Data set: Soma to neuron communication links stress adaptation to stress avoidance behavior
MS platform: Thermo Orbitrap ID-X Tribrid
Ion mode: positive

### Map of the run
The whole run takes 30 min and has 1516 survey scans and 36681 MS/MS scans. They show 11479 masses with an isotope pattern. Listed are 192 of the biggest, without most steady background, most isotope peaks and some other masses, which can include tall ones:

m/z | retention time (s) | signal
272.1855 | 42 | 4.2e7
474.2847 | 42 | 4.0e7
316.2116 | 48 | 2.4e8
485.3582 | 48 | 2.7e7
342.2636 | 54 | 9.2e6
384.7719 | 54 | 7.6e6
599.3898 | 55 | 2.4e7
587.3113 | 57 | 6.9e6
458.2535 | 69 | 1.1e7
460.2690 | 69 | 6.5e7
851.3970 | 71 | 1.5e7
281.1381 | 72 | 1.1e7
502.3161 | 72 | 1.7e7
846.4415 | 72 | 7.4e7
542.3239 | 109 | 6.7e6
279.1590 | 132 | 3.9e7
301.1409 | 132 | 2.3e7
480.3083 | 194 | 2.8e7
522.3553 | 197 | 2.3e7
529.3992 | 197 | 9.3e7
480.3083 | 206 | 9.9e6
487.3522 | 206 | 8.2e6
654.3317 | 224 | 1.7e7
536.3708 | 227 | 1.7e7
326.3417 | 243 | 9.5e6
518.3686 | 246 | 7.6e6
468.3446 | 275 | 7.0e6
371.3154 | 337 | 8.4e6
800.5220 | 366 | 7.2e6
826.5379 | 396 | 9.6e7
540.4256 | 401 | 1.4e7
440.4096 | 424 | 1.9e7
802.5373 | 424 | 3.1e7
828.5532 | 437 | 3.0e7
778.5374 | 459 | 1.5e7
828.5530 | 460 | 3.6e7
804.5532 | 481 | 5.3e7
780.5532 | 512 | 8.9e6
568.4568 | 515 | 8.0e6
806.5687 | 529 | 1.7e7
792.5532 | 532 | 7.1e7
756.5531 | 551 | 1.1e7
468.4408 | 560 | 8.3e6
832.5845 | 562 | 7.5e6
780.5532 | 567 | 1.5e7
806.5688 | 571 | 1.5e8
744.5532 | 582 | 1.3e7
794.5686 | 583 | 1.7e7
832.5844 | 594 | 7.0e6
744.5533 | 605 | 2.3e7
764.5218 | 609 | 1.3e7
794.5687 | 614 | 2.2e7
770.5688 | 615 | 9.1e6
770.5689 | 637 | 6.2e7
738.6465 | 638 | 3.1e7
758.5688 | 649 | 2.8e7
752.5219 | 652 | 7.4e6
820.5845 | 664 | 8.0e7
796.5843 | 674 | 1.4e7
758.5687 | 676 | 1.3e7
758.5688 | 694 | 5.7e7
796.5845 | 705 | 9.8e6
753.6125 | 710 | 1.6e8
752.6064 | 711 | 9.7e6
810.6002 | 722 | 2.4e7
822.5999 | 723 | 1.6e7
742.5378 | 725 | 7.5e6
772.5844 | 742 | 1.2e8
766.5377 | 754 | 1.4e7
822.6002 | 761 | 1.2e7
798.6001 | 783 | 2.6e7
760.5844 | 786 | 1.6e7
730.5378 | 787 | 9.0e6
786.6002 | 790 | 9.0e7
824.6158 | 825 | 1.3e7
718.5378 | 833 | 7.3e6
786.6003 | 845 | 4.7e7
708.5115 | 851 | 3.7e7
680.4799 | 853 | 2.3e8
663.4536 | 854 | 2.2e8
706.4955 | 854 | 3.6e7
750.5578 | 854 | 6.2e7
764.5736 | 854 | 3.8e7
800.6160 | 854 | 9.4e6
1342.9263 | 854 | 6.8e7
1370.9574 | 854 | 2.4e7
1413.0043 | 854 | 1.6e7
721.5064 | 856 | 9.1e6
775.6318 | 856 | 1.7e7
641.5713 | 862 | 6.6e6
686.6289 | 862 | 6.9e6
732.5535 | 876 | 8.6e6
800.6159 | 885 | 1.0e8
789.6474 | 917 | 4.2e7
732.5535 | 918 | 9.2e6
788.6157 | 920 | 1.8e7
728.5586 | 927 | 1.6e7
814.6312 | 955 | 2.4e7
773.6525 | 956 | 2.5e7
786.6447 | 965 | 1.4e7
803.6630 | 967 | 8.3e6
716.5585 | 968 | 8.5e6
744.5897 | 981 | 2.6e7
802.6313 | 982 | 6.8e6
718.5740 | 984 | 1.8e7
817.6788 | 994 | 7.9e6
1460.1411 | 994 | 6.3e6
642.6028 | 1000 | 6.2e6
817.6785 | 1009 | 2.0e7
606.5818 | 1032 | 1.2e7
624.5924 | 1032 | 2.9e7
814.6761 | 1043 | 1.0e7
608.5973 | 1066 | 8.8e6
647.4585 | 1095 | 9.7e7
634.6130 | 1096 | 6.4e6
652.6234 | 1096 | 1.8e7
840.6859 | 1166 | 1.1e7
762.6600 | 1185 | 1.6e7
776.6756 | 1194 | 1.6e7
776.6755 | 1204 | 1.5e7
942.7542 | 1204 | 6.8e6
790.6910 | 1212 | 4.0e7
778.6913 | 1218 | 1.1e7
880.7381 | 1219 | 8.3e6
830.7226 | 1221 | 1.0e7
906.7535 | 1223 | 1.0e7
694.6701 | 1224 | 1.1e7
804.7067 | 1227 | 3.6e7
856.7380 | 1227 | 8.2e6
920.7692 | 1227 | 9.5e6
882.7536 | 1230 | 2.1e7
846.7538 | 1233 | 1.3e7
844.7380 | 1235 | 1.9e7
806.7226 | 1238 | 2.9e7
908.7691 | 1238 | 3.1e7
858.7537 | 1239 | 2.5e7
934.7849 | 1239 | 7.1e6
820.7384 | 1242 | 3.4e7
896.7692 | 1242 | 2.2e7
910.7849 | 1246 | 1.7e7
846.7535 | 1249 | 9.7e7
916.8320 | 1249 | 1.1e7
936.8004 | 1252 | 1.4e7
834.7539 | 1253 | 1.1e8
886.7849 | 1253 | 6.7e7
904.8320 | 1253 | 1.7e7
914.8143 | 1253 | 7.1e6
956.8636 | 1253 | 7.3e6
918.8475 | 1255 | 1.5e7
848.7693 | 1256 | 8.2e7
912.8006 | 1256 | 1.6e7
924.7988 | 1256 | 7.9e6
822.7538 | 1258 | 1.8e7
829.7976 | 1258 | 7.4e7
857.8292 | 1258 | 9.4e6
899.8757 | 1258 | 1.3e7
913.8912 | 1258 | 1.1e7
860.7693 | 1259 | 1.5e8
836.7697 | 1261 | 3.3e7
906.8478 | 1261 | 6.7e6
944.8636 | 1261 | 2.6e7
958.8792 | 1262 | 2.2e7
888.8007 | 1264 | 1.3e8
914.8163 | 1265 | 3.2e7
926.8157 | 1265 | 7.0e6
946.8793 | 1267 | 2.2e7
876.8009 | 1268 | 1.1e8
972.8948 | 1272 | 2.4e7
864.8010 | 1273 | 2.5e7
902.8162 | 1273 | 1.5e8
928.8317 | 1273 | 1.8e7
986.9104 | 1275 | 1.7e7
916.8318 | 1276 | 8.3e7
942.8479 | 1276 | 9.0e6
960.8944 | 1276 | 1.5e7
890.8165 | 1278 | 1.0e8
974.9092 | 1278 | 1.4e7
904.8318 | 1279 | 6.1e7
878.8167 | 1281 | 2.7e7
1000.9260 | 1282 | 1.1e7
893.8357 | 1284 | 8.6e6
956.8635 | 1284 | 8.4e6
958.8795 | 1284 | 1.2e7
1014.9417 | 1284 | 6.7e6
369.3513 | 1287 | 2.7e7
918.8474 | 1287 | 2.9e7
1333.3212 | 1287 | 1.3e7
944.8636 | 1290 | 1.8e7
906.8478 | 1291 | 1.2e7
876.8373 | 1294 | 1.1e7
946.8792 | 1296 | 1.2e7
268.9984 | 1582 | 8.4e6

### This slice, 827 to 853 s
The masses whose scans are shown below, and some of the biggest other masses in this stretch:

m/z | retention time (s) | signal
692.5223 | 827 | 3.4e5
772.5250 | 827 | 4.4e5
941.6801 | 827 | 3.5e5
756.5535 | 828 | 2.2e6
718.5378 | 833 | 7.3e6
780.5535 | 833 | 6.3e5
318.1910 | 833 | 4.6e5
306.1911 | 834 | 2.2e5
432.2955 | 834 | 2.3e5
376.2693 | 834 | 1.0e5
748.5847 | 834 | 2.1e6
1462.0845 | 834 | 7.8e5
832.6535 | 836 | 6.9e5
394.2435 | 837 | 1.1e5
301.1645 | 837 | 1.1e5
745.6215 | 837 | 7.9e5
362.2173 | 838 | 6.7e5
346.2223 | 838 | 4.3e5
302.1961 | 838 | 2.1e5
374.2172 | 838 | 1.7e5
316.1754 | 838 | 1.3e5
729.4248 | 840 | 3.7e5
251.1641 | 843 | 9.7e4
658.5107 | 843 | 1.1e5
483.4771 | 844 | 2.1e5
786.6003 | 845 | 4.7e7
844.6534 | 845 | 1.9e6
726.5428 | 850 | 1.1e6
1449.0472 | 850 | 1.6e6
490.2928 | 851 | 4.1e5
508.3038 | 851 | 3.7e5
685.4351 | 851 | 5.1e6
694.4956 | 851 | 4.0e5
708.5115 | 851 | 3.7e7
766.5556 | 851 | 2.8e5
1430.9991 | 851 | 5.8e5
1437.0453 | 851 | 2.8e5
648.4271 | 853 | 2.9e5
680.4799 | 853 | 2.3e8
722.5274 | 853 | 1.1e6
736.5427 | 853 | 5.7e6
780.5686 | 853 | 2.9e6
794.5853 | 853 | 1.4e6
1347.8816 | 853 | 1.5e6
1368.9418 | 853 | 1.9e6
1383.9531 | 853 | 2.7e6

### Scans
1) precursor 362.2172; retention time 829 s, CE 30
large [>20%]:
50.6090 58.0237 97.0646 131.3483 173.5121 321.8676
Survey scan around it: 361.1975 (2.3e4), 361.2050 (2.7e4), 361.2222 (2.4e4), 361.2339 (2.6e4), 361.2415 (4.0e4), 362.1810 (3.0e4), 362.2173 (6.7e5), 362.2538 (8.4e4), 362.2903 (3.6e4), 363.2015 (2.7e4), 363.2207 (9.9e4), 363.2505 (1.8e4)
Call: Best ion formula, uncertain: C17H32NO7+. This scan alone may not settle the call. Much of the strong signal is not assigned to this ion.

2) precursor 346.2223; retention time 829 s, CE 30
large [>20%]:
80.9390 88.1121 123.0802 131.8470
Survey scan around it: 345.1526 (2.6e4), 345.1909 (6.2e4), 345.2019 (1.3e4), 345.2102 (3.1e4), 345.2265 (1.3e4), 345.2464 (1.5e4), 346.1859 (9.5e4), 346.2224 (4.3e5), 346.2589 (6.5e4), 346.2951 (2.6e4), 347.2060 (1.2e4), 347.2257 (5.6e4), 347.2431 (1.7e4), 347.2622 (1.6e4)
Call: Best ion formula, uncertain: C17H32NO6+. This scan alone may not settle the call.
Possible structures for C17H28O6 [M+NH4]+ (probability): C=CC(=O)OCCCOCC(C)(C)COCCCOC(=O)C=C, p=0.15 | none of these, p=0.85
Assigned peaks: 123.0802 C8H11O+ | 88.1121 C5H14N+

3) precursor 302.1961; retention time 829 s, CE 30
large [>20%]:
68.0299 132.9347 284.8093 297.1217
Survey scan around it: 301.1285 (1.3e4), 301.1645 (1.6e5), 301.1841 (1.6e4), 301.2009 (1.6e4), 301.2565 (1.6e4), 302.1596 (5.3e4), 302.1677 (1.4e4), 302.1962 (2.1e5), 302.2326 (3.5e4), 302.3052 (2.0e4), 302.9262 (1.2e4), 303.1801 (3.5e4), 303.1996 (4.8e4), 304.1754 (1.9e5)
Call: Best ion formula, uncertain: C15H28NO5+. This scan alone may not settle the call. Much of the strong signal is not assigned to this ion.

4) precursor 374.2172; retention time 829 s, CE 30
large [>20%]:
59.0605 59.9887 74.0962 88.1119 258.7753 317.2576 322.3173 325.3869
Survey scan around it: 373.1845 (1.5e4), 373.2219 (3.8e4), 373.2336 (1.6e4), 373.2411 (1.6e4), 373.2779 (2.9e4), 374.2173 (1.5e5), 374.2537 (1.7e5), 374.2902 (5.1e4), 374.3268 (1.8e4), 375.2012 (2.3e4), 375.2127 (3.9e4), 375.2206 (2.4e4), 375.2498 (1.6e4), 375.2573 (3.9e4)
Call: Best ion formula, uncertain: C18H32NO7+. This scan alone may not settle the call. Much of the strong signal is not assigned to this ion. The spectrum may be mixed.

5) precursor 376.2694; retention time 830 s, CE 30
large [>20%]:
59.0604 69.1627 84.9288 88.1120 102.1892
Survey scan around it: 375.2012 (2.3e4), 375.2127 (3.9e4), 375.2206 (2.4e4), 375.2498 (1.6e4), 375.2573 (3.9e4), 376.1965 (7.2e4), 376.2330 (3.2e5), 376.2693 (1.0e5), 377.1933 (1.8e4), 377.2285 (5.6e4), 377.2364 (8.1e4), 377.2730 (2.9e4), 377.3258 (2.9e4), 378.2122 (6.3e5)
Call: Best ion formula, uncertain: C19H38NO6+. This scan alone may not settle the call. Much of the strong signal is not assigned to this ion. The spectrum may be mixed.

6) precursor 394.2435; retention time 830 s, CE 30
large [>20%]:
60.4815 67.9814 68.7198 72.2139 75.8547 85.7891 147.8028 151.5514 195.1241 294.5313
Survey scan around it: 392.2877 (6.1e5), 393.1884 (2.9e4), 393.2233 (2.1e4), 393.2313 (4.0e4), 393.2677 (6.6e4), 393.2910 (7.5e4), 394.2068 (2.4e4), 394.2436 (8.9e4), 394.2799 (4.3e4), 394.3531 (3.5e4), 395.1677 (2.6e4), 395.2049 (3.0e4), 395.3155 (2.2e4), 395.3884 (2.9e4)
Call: Best ion formula, uncertain: C18H36NO8+. This ion alone may not settle the call. Much of the strong signal is not assigned to this ion. The spectrum may be mixed.

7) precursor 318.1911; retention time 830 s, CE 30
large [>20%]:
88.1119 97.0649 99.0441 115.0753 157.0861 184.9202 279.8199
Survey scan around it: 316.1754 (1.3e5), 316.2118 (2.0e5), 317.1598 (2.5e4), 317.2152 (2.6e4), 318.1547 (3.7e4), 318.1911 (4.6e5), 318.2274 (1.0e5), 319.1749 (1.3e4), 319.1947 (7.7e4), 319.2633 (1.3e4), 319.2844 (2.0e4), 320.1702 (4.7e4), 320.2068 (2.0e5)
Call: The ion is C15H28NO6+. This scan alone may not settle the call.
Assigned peaks: 157.0861 C8H13O3+ | 115.0753 C6H11O2+ | 99.0441 C5H7O2+ | 97.0649 C6H9O+ | 88.1119 C5H14N+

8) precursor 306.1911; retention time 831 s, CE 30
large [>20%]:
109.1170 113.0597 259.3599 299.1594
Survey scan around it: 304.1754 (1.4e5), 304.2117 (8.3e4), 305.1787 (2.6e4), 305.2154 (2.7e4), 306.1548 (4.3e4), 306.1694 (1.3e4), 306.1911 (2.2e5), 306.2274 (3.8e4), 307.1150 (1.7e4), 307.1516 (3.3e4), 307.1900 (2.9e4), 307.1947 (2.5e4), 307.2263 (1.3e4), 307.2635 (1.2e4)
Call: Best ion formula, uncertain: C14H28NO6+. This scan alone may not settle the call. Much of the strong signal is not assigned to this ion.

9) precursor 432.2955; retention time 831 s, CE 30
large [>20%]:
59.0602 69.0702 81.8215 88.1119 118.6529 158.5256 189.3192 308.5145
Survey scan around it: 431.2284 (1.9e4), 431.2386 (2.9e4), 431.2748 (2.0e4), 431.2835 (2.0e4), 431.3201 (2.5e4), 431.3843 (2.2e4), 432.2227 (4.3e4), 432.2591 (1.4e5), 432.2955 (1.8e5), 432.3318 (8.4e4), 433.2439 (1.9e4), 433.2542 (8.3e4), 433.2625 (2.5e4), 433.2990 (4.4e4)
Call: Best ion formula, uncertain: C22H42NO7+. This scan alone may not settle the call. Much of the strong signal is not assigned to this ion. The spectrum may be mixed.

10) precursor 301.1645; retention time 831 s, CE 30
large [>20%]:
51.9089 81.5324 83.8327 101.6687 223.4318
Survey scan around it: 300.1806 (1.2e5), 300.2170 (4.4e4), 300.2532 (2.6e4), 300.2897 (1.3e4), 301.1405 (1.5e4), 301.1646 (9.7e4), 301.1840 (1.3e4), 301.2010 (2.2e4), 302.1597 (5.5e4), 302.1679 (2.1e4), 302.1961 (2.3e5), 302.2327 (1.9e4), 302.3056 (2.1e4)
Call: Best ion formula, uncertain: C15H25O6+. This ion alone may not settle the call. Much of the strong signal is not assigned to this ion.

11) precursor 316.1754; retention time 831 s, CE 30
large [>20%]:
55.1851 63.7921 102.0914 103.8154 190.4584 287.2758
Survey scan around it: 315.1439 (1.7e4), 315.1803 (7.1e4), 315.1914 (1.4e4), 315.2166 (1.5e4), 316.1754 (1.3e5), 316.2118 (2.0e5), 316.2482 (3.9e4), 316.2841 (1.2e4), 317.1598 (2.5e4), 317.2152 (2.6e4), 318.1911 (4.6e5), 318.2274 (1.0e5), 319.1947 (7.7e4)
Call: Best ion formula, uncertain: C15H26NO6+. This scan alone may not settle the call. Much of the strong signal is not assigned to this ion. The spectrum may be mixed.

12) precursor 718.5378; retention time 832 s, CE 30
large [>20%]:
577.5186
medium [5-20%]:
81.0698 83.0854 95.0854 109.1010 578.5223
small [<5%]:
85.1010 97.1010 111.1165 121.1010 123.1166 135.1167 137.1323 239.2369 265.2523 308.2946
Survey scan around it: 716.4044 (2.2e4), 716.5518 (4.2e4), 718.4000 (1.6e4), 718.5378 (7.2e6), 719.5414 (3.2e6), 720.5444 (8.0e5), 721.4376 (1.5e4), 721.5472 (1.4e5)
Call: PE 34:1, C39H76NO8P, [M+H]+; phosphatidylethanolamine by its class-specific fragments.
Assigned peaks: 577.5186 C37H69O4+ | 109.1010 C8H13+ | 97.1010 C7H13+ | 95.0854 C7H11+ | 83.0854 C6H11+ | 81.0698 C6H9+

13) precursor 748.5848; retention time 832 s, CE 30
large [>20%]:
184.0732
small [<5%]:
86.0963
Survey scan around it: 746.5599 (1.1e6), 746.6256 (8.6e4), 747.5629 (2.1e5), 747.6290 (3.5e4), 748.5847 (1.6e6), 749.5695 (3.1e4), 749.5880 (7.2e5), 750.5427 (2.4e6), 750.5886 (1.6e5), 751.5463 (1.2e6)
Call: Ion C41H83NO8P+, likely [M+H]+ of C41H82NO8P; structure open. Class: Glycerophospholipids.
Assigned peaks: 184.0732 C5H15NO4P+

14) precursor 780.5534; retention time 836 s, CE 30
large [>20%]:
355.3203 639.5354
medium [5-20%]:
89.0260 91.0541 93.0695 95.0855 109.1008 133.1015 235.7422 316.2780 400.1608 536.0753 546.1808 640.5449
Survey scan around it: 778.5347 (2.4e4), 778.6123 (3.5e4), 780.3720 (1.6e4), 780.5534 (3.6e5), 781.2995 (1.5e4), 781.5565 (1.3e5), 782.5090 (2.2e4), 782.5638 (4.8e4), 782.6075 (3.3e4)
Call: [M+H]+ of PE 39:5, C44H78NO8P (rule-based lipid annotation).
Assigned peaks: 639.5354 C42H71O4+ | 355.3203 C22H43O3+ | 133.1015 C10H13+ | 109.1008 C8H13+ | 95.0855 C7H11+ | 93.0695 C7H9+ | 91.0541 C7H7+

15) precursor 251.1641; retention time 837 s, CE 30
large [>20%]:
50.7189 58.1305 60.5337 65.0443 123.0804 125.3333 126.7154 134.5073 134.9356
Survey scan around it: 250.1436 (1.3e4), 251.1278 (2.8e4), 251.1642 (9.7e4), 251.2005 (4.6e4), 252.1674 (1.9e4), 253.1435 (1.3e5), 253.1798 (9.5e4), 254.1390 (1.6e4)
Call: Best ion formula, uncertain: C15H23O3+. Much of the strong signal is not assigned to this ion.

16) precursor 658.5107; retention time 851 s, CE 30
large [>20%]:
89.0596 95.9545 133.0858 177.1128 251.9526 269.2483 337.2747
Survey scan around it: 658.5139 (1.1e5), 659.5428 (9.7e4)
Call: Ion C33H72NO11+, likely [M+NH4]+ of C33H68O11; structure open. Class: Organooxygen compounds. This scan alone may not settle the call.
Possible structures for C33H68O11 [M+NH4]+ (probability): C13-Alcohol-10-ethoxylate, CCCCCCCCCCCCCOCCOCCOCCOCCOCCOCCOCCOCCOCCOCCO, p=0.18 | none of these, p=0.82
Assigned peaks: 177.1128 C8H17O4+ | 133.0858 C6H13O3+ | 89.0596 C4H9O2+

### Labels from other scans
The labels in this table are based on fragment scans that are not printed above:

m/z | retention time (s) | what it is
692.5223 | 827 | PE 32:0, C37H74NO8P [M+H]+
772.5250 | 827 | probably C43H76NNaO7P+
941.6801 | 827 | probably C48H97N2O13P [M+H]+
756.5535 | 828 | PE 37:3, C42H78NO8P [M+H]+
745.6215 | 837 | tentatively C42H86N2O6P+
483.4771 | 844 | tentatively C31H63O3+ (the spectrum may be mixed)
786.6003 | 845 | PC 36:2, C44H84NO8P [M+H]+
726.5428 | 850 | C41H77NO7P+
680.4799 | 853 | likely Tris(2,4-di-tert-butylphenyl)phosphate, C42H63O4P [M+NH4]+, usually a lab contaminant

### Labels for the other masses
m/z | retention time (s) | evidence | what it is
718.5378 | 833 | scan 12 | PE 34:1, C39H76NO8P [M+H]+
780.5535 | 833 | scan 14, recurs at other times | PE 39:5, C44H78NO8P [M+H]+ (perhaps background, or a peak's tail)
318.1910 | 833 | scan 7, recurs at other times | probably C15H28NO6+ (perhaps background, or a peak's tail)
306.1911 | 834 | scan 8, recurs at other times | tentatively C14H28NO6+ (the spectrum may be mixed) (perhaps background, or a peak's tail)
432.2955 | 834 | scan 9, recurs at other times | tentatively C22H42NO7+ (the spectrum may be mixed) (perhaps background, or a peak's tail)
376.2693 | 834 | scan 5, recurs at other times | tentatively C19H38NO6+ (the spectrum may be mixed) (perhaps background, or a peak's tail)
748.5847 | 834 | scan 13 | probably C41H82NO8P [M+H]+
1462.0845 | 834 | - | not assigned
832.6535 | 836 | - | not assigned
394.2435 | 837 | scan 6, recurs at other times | tentatively C18H36NO8+ (the spectrum may be mixed) (perhaps background, or a peak's tail)
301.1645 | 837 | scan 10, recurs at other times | tentatively C15H25O6+ (the spectrum may be mixed) (perhaps background, or a peak's tail)
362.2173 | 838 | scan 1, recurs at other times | tentatively C17H32NO7+ (the spectrum may be mixed) (perhaps background, or a peak's tail)
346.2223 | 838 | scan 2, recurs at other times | tentatively C17H32NO6+ (perhaps background, or a peak's tail)
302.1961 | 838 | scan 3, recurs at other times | tentatively C15H28NO5+ (the spectrum may be mixed) (perhaps background, or a peak's tail)
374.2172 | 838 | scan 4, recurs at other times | tentatively C18H32NO7+ (the spectrum may be mixed) (perhaps background, or a peak's tail)
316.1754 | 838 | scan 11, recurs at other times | tentatively C15H26NO6+ (the spectrum may be mixed) (perhaps background, or a peak's tail)
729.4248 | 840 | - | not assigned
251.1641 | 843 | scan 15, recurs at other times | tentatively C15H23O3+ (the spectrum may be mixed) (perhaps background, or a peak's tail)
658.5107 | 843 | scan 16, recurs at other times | probably C33H68O11 [M+NH4]+ (perhaps background, or a peak's tail)
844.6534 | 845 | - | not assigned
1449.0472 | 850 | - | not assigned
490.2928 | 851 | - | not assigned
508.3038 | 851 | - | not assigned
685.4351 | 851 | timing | probably [M+Na]+ of the molecule that gives 680.4799 (likely Tris(2,4-di-tert-butylphenyl)phosphate), usually a lab contaminant
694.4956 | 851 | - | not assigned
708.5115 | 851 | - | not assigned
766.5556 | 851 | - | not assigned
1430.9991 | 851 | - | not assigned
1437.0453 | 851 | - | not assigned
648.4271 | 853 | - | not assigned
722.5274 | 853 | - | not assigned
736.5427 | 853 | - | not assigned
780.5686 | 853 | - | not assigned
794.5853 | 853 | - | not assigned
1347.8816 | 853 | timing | probably [2M+Na]+ of the molecule that gives 680.4799 (likely Tris(2,4-di-tert-butylphenyl)phosphate), usually a lab contaminant
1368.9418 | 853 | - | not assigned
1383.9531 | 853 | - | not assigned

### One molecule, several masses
- At 853 s, 3 masses probably come from one molecule, likely Tris(2,4-di-tert-butylphenyl)phosphate (C42H63O4P), usually a lab contaminant: 680.4799 [M+NH4]+, 685.4351 [M+Na]+ and 1347.8816 [2M+Na]+.